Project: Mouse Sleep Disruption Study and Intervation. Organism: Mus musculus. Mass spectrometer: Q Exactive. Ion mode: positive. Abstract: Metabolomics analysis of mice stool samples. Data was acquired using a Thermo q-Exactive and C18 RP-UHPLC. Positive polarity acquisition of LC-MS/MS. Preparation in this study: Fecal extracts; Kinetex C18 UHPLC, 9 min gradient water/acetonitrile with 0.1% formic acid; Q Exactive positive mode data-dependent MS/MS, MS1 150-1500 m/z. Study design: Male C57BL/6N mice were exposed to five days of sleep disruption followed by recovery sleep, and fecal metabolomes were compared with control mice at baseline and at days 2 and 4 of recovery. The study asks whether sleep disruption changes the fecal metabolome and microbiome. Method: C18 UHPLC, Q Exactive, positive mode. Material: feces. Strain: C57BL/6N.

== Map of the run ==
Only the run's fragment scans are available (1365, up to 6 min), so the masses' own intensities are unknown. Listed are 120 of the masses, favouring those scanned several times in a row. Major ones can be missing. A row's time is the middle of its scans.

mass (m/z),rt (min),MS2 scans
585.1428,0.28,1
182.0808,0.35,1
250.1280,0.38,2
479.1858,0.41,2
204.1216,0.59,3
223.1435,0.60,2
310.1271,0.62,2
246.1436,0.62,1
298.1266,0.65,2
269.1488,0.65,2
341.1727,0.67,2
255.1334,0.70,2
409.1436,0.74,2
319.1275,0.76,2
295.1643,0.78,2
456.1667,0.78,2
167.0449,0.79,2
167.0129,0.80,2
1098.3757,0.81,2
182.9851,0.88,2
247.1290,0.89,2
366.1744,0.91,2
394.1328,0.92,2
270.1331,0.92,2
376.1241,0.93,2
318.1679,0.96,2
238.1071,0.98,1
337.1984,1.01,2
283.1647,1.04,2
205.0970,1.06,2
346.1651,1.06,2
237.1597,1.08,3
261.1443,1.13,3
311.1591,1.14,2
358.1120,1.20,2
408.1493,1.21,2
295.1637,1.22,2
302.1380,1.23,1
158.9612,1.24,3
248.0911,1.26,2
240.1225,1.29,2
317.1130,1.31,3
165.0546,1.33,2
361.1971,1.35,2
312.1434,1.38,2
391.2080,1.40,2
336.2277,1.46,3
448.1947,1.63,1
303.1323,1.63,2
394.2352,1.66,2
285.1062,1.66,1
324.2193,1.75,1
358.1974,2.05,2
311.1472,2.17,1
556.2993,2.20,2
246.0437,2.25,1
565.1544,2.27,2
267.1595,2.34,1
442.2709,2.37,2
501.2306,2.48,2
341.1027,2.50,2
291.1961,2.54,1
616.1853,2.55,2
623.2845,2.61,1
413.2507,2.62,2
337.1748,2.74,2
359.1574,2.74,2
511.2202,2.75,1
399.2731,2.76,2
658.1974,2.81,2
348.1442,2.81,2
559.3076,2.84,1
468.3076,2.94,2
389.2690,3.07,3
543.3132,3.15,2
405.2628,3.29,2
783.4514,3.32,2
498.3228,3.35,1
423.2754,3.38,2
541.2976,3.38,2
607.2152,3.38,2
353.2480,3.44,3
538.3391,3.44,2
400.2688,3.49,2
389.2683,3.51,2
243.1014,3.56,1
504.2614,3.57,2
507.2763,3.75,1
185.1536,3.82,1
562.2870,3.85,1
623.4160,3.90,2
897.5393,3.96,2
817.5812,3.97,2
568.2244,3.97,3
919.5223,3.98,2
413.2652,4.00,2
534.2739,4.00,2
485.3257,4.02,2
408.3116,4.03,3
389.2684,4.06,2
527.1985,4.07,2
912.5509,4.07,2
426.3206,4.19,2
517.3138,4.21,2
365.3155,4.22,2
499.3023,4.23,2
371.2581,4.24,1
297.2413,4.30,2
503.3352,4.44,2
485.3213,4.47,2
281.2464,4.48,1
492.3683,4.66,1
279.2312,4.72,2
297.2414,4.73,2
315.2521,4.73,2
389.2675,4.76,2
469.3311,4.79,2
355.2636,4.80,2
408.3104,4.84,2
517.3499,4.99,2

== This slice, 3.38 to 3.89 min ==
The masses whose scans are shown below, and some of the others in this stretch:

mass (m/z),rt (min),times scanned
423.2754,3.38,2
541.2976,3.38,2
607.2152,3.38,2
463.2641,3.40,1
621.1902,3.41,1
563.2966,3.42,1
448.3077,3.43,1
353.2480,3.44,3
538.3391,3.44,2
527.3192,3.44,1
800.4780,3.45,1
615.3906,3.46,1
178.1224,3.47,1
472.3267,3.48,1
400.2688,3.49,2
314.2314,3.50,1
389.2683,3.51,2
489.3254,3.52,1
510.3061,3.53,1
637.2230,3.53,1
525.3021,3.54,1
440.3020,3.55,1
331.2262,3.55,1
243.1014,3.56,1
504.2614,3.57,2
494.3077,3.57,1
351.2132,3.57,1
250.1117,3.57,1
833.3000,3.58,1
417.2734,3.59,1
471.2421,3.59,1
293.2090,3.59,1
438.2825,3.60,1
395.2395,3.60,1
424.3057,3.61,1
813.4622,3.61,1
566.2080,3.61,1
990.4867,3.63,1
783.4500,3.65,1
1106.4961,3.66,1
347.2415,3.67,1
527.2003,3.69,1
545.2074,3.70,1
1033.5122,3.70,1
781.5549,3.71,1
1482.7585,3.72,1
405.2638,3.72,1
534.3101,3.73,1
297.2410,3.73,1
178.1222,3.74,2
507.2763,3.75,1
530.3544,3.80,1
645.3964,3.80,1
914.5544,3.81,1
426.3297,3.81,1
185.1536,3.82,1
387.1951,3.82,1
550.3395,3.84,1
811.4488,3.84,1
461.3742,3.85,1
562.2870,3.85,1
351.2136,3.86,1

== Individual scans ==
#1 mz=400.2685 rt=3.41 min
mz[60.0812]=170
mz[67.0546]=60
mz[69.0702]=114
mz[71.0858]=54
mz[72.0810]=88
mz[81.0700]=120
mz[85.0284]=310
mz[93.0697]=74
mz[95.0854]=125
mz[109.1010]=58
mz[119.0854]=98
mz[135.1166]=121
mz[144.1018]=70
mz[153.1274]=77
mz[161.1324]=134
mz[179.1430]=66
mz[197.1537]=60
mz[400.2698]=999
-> Lipid: CAR 14:2;O2 (C21H37NO6, [M+H]+).
Fragment ions: 60.0812 C3H10N+; 67.0546 C5H7+; 69.0702 C5H9+; 71.0858 C5H11+; 72.0810 C4H10N+; 81.0700 C6H9+; 85.0284 C4H5O2+; 93.0697 C7H9+; 95.0854 C7H11+; 109.1010 C8H13+; 119.0854 C9H11+; 135.1166 C10H15+; 144.1018 C7H14NO2+; 153.1274 C10H17O+; 161.1324 C12H17+; 179.1430 C12H19O+; 197.1537 C12H21O2+; 400.2698 C21H38NO6+ precursor

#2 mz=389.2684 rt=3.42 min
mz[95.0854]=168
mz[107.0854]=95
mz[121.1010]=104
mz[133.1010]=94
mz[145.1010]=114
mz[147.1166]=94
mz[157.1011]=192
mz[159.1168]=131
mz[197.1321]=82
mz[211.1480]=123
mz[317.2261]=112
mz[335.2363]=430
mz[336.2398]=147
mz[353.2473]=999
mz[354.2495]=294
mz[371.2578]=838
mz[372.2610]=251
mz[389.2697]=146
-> The ion is C24H37O4+. (p = 1.00). Class: Steroids and steroid derivatives.
Fragment ions: 95.0854 C7H11+; 107.0854 C8H11+; 121.1010 C9H13+; 133.1010 C10H13+; 145.1010 C11H13+; 147.1166 C11H15+; 157.1011 C12H13+; 159.1168 C12H15+; 197.1321 C15H17+ (C9H20O4 lost); 211.1480 C16H19+ (C8H18O4 lost); 317.2261 C24H29+; 335.2363 C24H31O+ (3 H2O lost); 353.2473 C24H33O2+ (2 H2O lost); 371.2578 C24H35O3+ (H2O lost); 389.2697 C24H37O4+ precursor

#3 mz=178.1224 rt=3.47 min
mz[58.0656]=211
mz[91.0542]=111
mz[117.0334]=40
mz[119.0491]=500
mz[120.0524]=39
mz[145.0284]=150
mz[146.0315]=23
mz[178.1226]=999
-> The ion is C11H16NO+. (p = 1.00).
Possible structures for C11H16NO [M]+ (probability): (3-formylphenyl)methyl-trimethylazanium, C[N+](C)(C)Cc1cccc(C=O)c1 34%; (2-formylphenyl)methyl-trimethylazanium, C[N+](C)(C)Cc1ccccc1C=O 27%; trimethyl(phenacyl)azanium, C[N+](C)(C)CC(=O)c1ccccc1 16%; (4-formylphenyl)methyl-trimethylazanium, C[N+](C)(C)Cc1ccc(C=O)cc1 4%; something else 19%
Fragment ions: 58.0656 C3H8N+ (C8H8O lost); 91.0542 C7H7+ (C4H9NO lost); 119.0491 C8H7O+ (C3H9N lost); 178.1226 C11H16NO+ precursor

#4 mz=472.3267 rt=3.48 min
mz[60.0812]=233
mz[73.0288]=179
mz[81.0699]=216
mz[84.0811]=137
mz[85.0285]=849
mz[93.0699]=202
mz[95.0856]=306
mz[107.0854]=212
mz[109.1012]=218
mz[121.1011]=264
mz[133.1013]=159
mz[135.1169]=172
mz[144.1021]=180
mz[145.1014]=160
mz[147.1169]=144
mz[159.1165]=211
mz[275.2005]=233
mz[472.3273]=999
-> C25H46NO7+; most likely C25H45NO7 as [M+H]+. No structure assigned. (p = 0.95). Class: Fatty Acyls.
Fragment ions: 60.0812 C3H10N+; 73.0288 C3H5O2+; 81.0699 C6H9+; 84.0811 C5H10N+; 85.0285 C4H5O2+; 93.0699 C7H9+; 95.0856 C7H11+; 107.0854 C8H11+; 109.1012 C8H13+; 121.1011 C9H13+; 133.1013 C10H13+; 135.1169 C10H15+; 144.1021 C7H14NO2+; 145.1014 C11H13+; 147.1169 C11H15+; 159.1165 C12H15+; 472.3273 C25H46NO7+ precursor

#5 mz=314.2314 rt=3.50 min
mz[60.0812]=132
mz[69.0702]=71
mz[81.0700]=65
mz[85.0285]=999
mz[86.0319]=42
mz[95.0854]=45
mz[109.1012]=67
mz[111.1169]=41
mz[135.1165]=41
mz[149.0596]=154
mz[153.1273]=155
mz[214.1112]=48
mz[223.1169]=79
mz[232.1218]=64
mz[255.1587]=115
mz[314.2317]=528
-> Level 3: CAR 10:1 | C17H31NO4 | [M+H]+.
Fragment ions: 60.0812 C3H10N+; 69.0702 C5H9+; 81.0700 C6H9+; 85.0285 C4H5O2+; 95.0854 C7H11+; 109.1012 C8H13+; 111.1169 C8H15+; 135.1165 C10H15+ (C7H17NO4 lost); 149.0596 C9H9O2+; 153.1273 C10H17O+ (C7H15NO3 lost); 255.1587 C14H23O4+ (C3H9N lost); 314.2317 C17H32NO4+ precursor

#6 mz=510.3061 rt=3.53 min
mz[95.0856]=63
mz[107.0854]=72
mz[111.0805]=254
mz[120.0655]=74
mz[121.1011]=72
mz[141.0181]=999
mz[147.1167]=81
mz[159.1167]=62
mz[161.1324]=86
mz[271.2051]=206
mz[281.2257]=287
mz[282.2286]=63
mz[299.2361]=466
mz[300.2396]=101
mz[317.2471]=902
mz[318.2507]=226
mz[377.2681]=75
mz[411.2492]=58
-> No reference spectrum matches. No formula scored well. By mass alone: 161.1324 C12H17+, 159.1167 C12H15+, 147.1167 C11H15+, 121.1011 C9H13+, 120.0655 C4H10NO3+, 107.0854 C8H11+, 95.0856 C7H11+.

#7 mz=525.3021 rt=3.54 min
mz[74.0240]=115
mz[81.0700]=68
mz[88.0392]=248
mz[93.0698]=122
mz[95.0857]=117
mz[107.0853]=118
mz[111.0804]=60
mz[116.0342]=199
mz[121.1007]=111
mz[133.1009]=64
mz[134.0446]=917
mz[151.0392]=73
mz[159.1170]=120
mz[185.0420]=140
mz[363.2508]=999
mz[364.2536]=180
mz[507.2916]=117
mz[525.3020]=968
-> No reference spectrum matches. No formula scored well. Neutral losses: H2O to 507.2916, C6H10O5 to 363.2508. By mass alone: 159.1170 C12H15+, 133.1009 C10H13+, 121.1007 C9H13+, 116.0342 C4H6NO3+, 107.0853 C8H11+, 95.0857 C7H11+, 93.0698 C7H9+, 88.0392 C3H6NO2+, 81.0700 C6H9+, 74.0240 C2H4NO2+.

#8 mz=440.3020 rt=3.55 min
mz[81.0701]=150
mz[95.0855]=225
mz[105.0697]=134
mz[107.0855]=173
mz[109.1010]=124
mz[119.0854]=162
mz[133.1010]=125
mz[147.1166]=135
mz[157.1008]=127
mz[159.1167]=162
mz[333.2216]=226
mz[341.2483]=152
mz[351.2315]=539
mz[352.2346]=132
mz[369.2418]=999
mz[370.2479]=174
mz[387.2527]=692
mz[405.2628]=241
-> C24H42NO6+; most likely C24H38O6 as [M+NH4]+. No structure assigned. (p = 0.94). Class: Steroids and steroid derivatives.
Possible structures for C24H38O6 [M+NH4]+ (probability): CC(CCC(=O)O)C1CCC2C3C(=O)C(O)C4CC(O)CCC4(C)C3CC(O)C12C 7%; CC(CCC(=O)O)C1CCC2C3C(O)CC4CC(O)CCC4(C)C3C(=O)C(O)C12C 6%; something else 87%
Fragment ions: 81.0701 C6H9+; 95.0855 C7H11+; 105.0697 C8H9+; 107.0855 C8H11+; 109.1010 C8H13+; 119.0854 C9H11+; 133.1010 C10H13+; 147.1166 C11H15+; 157.1008 C12H13+; 159.1167 C12H15+; 341.2483 C23H33O2+; 351.2315 C24H31O2+; 369.2418 C24H33O3+; 387.2527 C24H35O4+ (2 H2O + NH3 lost); 405.2628 C24H37O5+ (H2O + NH3 lost)

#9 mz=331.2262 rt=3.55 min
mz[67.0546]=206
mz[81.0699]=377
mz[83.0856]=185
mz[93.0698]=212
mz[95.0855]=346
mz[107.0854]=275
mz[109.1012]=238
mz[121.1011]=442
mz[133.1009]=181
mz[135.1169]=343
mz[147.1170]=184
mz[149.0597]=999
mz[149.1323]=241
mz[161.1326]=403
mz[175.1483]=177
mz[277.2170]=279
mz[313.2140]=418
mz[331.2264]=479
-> C21H31O3+; most likely C21H30O3 as [M+H]+. No structure assigned. (p = 0.76).
Fragment ions: 67.0546 C5H7+; 81.0699 C6H9+; 83.0856 C6H11+; 93.0698 C7H9+; 95.0855 C7H11+; 107.0854 C8H11+; 109.1012 C8H13+; 121.1011 C9H13+; 133.1009 C10H13+ (C11H18O3 lost); 135.1169 C10H15+ (C11H16O3 lost); 147.1170 C11H15+ (C10H16O3 lost); 149.0597 C9H9O2+ (C12H22O lost); 149.1323 C11H17+ (C10H14O3 lost); 161.1326 C12H17+ (C9H14O3 lost); 175.1483 C13H19+ (C8H12O3 lost); 277.2170 C18H29O2+ (C3H2O lost); 331.2264 C21H31O3+ precursor

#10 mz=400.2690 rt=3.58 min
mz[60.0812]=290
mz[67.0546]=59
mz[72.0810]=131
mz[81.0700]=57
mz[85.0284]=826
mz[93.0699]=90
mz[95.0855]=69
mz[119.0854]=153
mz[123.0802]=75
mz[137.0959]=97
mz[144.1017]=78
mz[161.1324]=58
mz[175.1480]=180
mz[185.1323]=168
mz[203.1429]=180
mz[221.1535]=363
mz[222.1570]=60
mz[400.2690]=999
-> CAR 14:2;O2, C21H37NO6, [M+H]+; acylcarnitine by its class-specific fragments.
Fragment ions: 60.0812 C3H10N+; 67.0546 C5H7+; 72.0810 C4H10N+; 81.0700 C6H9+; 85.0284 C4H5O2+; 93.0699 C7H9+; 95.0855 C7H11+; 119.0854 C9H11+; 123.0802 C8H11O+; 137.0959 C9H13O+; 144.1017 C7H14NO2+; 161.1324 C12H17+; 175.1480 C13H19+; 185.1323 C14H17+; 203.1429 C14H19O+; 221.1535 C14H21O2+ (C7H17NO4 lost); 400.2690 C21H38NO6+ precursor

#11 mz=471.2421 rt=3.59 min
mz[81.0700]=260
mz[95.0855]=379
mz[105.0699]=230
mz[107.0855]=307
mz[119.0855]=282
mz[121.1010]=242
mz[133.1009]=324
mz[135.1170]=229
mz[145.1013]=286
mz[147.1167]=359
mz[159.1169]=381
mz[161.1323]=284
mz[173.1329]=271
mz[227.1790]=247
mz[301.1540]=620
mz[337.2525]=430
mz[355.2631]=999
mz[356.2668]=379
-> Ion formula probably C24H39O7S+. (p = 0.74). Class: Steroids and steroid derivatives.
Fragment ions: 81.0700 C6H9+; 95.0855 C7H11+; 105.0699 C8H9+; 107.0855 C8H11+; 119.0855 C9H11+; 121.1010 C9H13+; 133.1009 C10H13+; 135.1170 C10H15+; 145.1013 C11H13+; 147.1167 C11H15+; 159.1169 C12H15+; 161.1323 C12H17+; 173.1329 C13H17+; 227.1790 C17H23+

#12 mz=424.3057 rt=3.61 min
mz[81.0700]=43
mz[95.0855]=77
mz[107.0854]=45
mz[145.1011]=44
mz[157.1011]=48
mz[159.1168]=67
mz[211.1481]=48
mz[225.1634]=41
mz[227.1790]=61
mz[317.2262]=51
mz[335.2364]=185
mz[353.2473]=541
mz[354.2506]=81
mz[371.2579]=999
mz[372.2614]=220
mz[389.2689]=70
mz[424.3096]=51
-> C24H38O5, [M+NH4]+: 3-Dehydrocholic acid or an isomer (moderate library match). CC(CCC(=O)O)C1CCC2C3C(O)CC4CC(=O)CCC4(C)C3CC(O)C12C. Belongs to Steroids and steroid derivatives.
Fragment ions: 81.0700 C6H9+; 95.0855 C7H11+; 107.0854 C8H11+; 145.1011 C11H13+; 157.1011 C12H13+; 159.1168 C12H15+; 211.1481 C16H19+; 335.2364 C24H31O+; 353.2473 C24H33O2+; 371.2579 C24H35O3+ (2 H2O + NH3 lost); 424.3096 C24H42NO5+ precursor

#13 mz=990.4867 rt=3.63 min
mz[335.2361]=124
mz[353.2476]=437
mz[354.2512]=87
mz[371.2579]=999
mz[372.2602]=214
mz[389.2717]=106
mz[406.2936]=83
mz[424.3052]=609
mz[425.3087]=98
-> The ion is C48H80NO16S2+. (p = 0.97). Class: Steroids and steroid derivatives. This ion alone may not settle the call.
Fragment ions: 335.2361 C24H31O+; 353.2476 C24H33O2+; 371.2579 C24H35O3+; 389.2717 C21H41O4S+; 406.2936 C24H40NO4+

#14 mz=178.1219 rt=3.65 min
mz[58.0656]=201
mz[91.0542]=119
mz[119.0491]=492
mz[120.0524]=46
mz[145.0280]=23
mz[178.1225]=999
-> The ion is C11H16NO+. (p = 1.00). Class: Benzene and substituted derivatives.
Possible structures for C11H16NO [M]+ (probability): (3-formylphenyl)methyl-trimethylazanium, C[N+](C)(C)Cc1cccc(C=O)c1 34%; (2-formylphenyl)methyl-trimethylazanium, C[N+](C)(C)Cc1ccccc1C=O 27%; trimethyl(phenacyl)azanium, C[N+](C)(C)CC(=O)c1ccccc1 16%; (4-formylphenyl)methyl-trimethylazanium, C[N+](C)(C)Cc1ccc(C=O)cc1 4%; something else 19%
Fragment ions: 58.0656 C3H8N+ (C8H8O lost); 91.0542 C7H7+ (C4H9NO lost); 119.0491 C8H7O+ (C3H9N lost); 178.1225 C11H16NO+ precursor

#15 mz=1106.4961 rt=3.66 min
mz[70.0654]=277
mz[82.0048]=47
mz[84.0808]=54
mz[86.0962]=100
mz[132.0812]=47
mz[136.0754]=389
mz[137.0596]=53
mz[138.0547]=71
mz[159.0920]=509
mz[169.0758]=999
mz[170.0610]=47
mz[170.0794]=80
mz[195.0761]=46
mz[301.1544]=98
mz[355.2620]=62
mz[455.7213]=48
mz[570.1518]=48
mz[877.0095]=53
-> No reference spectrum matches. No formula scored well. By mass alone: 86.0962 C5H12N+, 84.0808 C5H10N+, 70.0654 C4H8N+.

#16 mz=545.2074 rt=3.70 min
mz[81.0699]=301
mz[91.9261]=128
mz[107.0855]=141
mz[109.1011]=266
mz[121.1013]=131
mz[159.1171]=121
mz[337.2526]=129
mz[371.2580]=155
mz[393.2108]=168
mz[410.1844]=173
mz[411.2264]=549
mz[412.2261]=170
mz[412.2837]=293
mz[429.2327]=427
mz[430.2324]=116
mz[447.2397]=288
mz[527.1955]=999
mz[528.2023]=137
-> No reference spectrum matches. No formula scored well. Neutral losses: H2O to 527.1955. By mass alone: 159.1171 C12H15+, 121.1013 C9H13+, 109.1011 C8H13+, 107.0855 C8H11+, 81.0699 C6H9+.

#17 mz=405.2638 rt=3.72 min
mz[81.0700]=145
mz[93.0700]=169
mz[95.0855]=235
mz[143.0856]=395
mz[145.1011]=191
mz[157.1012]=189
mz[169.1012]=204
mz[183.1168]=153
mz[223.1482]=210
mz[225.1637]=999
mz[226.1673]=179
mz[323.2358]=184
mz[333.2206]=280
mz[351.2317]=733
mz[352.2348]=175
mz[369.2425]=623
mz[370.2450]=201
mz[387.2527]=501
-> C24H37O5+; most likely C24H36O5 as [M+H]+. No structure assigned. (p = 0.73). Class: Steroids and steroid derivatives.
Fragment ions: 81.0700 C6H9+; 93.0700 C7H9+; 95.0855 C7H11+; 143.0856 C11H11+; 145.1011 C11H13+; 157.1012 C12H13+; 169.1012 C13H13+; 183.1168 C14H15+; 225.1637 C17H21+ (C7H16O5 lost); 323.2358 C23H31O+; 333.2206 C24H29O+; 351.2317 C24H31O2+ (3 H2O lost); 369.2425 C24H33O3+ (2 H2O lost); 387.2527 C24H35O4+ (H2O lost)

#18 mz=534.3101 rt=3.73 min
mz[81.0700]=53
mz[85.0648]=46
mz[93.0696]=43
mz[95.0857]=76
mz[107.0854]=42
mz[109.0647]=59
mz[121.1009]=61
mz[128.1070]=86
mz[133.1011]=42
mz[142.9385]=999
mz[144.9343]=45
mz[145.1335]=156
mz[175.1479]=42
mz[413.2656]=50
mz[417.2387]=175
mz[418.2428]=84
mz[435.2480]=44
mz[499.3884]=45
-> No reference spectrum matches. No formula scored well. By mass alone: 121.1009 C9H13+, 95.0857 C7H11+, 81.0700 C6H9+.

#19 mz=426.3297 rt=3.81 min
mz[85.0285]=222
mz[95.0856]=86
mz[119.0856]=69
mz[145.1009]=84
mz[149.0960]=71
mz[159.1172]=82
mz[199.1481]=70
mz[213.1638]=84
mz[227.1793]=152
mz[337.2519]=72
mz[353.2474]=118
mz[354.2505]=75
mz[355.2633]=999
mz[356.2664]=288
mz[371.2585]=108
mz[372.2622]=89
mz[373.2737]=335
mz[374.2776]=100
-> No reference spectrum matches. No formula scored well. By mass alone: 159.1172 C12H15+, 145.1009 C11H13+, 119.0856 C9H11+, 95.0856 C7H11+, 85.0285 C4H5O2+.

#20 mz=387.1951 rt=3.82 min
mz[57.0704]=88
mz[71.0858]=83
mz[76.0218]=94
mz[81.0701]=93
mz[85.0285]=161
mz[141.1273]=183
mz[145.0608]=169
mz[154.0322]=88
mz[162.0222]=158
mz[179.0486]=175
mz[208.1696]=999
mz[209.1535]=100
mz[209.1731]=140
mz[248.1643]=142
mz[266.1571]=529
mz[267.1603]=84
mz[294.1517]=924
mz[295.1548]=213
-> Ion formula probably C18H31N2O5S+. (p = 0.53).
Fragment ions: 57.0704 C4H9+; 71.0858 C5H11+; 76.0218 C2H6NS+; 81.0701 C6H9+; 85.0285 C4H5O2+; 141.1273 C9H17O+; 145.0608 C5H9N2O3+; 154.0322 C7H8NOS+; 162.0222 C5H8NO3S+; 208.1696 C13H22NO+ (C5H9NO4S lost); 209.1535 C13H21O2+ (C5H10N2O3S lost); 248.1643 C15H22NO2+ (C3H9NO3S lost); 266.1571 C15H24NOS+ (C3H7NO4 lost); 294.1517 C16H24NO2S+ (C2H7NO3 lost)

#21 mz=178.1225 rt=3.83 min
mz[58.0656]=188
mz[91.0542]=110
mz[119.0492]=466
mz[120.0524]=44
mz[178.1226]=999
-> The ion is C11H16NO+. (p = 1.00). Class: Benzene and substituted derivatives.
Possible structures for C11H16NO [M]+ (probability): (3-formylphenyl)methyl-trimethylazanium, C[N+](C)(C)Cc1cccc(C=O)c1 34%; (2-formylphenyl)methyl-trimethylazanium, C[N+](C)(C)Cc1ccccc1C=O 27%; trimethyl(phenacyl)azanium, C[N+](C)(C)CC(=O)c1ccccc1 16%; (4-formylphenyl)methyl-trimethylazanium, C[N+](C)(C)Cc1ccc(C=O)cc1 4%; something else 19%
Fragment ions: 58.0656 C3H8N+ (C8H8O lost); 91.0542 C7H7+ (C4H9NO lost); 119.0492 C8H7O+ (C3H9N lost); 178.1226 C11H16NO+ precursor

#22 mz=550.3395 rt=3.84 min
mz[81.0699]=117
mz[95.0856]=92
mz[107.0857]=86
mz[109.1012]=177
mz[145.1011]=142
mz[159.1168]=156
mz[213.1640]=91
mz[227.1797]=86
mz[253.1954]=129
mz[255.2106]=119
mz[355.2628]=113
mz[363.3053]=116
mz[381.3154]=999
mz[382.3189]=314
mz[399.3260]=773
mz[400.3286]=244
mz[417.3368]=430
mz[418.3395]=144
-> C27H52NO8S+; most likely C27H48O8S as [M+NH4]+. No structure assigned.

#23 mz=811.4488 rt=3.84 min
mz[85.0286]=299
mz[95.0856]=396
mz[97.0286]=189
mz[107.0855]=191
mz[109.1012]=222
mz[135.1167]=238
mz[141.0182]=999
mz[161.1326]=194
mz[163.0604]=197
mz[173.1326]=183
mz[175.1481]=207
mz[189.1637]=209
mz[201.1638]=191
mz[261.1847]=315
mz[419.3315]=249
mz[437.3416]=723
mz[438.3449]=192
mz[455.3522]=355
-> Spinasaponin B, CC1(C)CCC2(C(=O)O)CCC3(C)C(=CCC4C5(C)CCC(OC6OC(C(=O)O)C(O)C(OC7OC(CO)C(O)C(O)C7O)C6O)C(C)(CO)C5CCC43C)C2C1 or a close isomer (C42H66O15, [M+H]+). (p = 0.91). Class: Prenol lipids.
Fragment ions: 85.0286 C4H5O2+; 95.0856 C7H11+; 97.0286 C5H5O2+; 107.0855 C8H11+; 109.1012 C8H13+; 135.1167 C10H15+; 141.0182 C6H5O4+; 161.1326 C12H17+; 163.0604 C6H11O5+; 173.1326 C13H17+; 175.1481 C13H19+; 189.1637 C14H21+; 201.1638 C15H21+; 261.1847 C17H25O2+; 419.3315 C30H43O+; 437.3416 C30H45O2+; 455.3522 C30H47O3+

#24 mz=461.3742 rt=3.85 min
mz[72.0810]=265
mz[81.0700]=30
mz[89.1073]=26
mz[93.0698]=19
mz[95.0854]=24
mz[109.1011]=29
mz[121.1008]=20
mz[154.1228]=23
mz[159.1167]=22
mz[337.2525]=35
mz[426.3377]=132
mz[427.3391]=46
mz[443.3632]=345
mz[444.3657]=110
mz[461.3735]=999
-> C28H49N2O3+; most likely C28H48N2O3 as [M+H]+. No structure assigned. (p = 0.82). Class: Steroids and steroid derivatives.
Possible structures for C28H48N2O3 [M+H]+ (probability): CC(=CCC(=O)NCCCCN)C1CCC2C3C(O)CC4CC(O)CCC4(C)C3CCC12C (in silico) 8%; CC(CCC(=O)NCCCCN)C1CCC2C3CCC4CC(=O)CCC4(C)C3CC(O)C12C (in silico) 3%; something else 89%
Fragment ions: 72.0810 C4H10N+; 81.0700 C6H9+; 89.1073 C4H13N2+; 93.0698 C7H9+; 95.0854 C7H11+; 109.1011 C8H13+; 121.1008 C9H13+; 154.1228 C9H16NO+; 159.1167 C12H15+; 426.3377 C28H44NO2+ (H2O + NH3 lost); 443.3632 C28H47N2O2+ (H2O lost); 461.3735 C28H49N2O3+ precursor

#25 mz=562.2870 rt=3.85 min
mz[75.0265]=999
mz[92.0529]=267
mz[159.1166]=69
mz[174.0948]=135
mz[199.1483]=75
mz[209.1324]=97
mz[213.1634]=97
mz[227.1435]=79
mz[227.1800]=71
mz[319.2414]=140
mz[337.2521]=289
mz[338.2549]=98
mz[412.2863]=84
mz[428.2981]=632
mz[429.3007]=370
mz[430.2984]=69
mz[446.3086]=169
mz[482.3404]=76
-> C27H48NO7S2+; most likely C27H47NO7S2 as [M+H]+. No structure assigned. (p = 0.74). Class: Steroids and steroid derivatives.
Possible structures for C27H47NO7S2 [M+H]+ (probability): CSCCNC(=O)CCC(C)C1CCC2C3C(O)CC4CC(OS(=O)(=O)O)CCC4(C)C3CC(O)C12C (in silico) 12%; CSCCNC(=O)CCC(C)C1CCC2C3C(OS(=O)(=O)O)CC4CC(O)CCC4(C)C3CC(O)C12C (in silico) 4%; something else 84%
Fragment ions: 75.0265 C3H7S+; 92.0529 C3H10NS+; 159.1166 C12H15+; 174.0948 C8H16NOS+; 199.1483 C15H19+; 209.1324 C16H17+; 213.1634 C16H21+; 227.1435 C16H19O+; 227.1800 C17H23+; 319.2414 C24H31+; 337.2521 C24H33O+; 428.2981 C23H42NO6+ (C4H6OS2 lost); 429.3007 C24H45O4S+ (C3H3NO3S lost); 430.2984 C23H44NO4S+ (C4H4O3S lost); 446.3086 C23H44NO7+ (C4H4S2 lost)

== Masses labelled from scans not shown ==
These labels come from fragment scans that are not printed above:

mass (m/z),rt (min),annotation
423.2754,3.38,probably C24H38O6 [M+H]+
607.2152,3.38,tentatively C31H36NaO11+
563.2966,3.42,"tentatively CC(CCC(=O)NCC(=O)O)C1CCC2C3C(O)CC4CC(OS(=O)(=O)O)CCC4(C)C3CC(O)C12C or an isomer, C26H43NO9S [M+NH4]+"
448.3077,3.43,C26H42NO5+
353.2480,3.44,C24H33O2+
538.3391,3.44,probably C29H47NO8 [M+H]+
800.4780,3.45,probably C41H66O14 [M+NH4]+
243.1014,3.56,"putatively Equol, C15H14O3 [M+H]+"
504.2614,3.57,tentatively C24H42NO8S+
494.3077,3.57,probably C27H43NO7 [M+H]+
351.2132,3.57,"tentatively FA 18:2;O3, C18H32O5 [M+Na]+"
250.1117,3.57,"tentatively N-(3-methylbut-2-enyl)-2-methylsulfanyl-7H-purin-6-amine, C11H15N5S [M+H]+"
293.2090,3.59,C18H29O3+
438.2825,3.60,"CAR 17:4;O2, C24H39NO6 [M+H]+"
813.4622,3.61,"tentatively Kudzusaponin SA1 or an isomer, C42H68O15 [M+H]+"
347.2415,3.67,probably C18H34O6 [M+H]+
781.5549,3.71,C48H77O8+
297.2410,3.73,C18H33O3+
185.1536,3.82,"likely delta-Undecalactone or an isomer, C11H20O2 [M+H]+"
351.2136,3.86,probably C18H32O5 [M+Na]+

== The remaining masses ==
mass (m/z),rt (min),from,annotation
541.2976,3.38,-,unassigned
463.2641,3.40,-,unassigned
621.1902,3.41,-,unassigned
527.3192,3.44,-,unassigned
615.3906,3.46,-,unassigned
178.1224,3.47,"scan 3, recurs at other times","C11H16NO+ (perhaps background, or a peak's tail)"
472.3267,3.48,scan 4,probably C25H45NO7 [M+H]+
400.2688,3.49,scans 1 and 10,"CAR 14:2;O2, C21H37NO6 [M+H]+"
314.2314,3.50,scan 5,"CAR 10:1, C17H31NO4 [M+H]+"
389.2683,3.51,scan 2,C24H37O4+
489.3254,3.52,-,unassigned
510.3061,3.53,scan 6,unassigned
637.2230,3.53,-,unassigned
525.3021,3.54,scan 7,unassigned
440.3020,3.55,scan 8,probably C24H38O6 [M+NH4]+
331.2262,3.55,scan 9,probably C21H30O3 [M+H]+
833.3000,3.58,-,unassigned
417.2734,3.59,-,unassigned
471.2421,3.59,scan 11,tentatively C24H39O7S+
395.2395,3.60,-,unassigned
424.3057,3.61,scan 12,"tentatively 3-Dehydrocholic acid or an isomer, C24H38O5 [M+NH4]+"
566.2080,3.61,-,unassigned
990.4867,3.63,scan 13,probably C48H80NO16S2+
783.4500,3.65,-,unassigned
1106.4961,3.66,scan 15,unassigned
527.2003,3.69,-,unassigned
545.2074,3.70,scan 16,unassigned
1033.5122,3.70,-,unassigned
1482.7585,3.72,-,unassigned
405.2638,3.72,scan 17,probably C24H36O5 [M+H]+
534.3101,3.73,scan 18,unassigned
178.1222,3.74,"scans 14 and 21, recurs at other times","C11H16NO+ (perhaps background, or a peak's tail)"
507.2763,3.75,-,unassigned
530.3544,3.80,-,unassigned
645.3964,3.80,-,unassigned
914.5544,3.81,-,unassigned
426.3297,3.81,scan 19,unassigned
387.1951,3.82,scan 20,tentatively C18H31N2O5S+
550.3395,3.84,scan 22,probably C27H48O8S [M+NH4]+
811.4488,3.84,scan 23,"Spinasaponin B or an isomer, C42H66O15 [M+H]+"
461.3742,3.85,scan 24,probably C28H48N2O3 [M+H]+
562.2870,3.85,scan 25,probably C27H47NO7S2 [M+H]+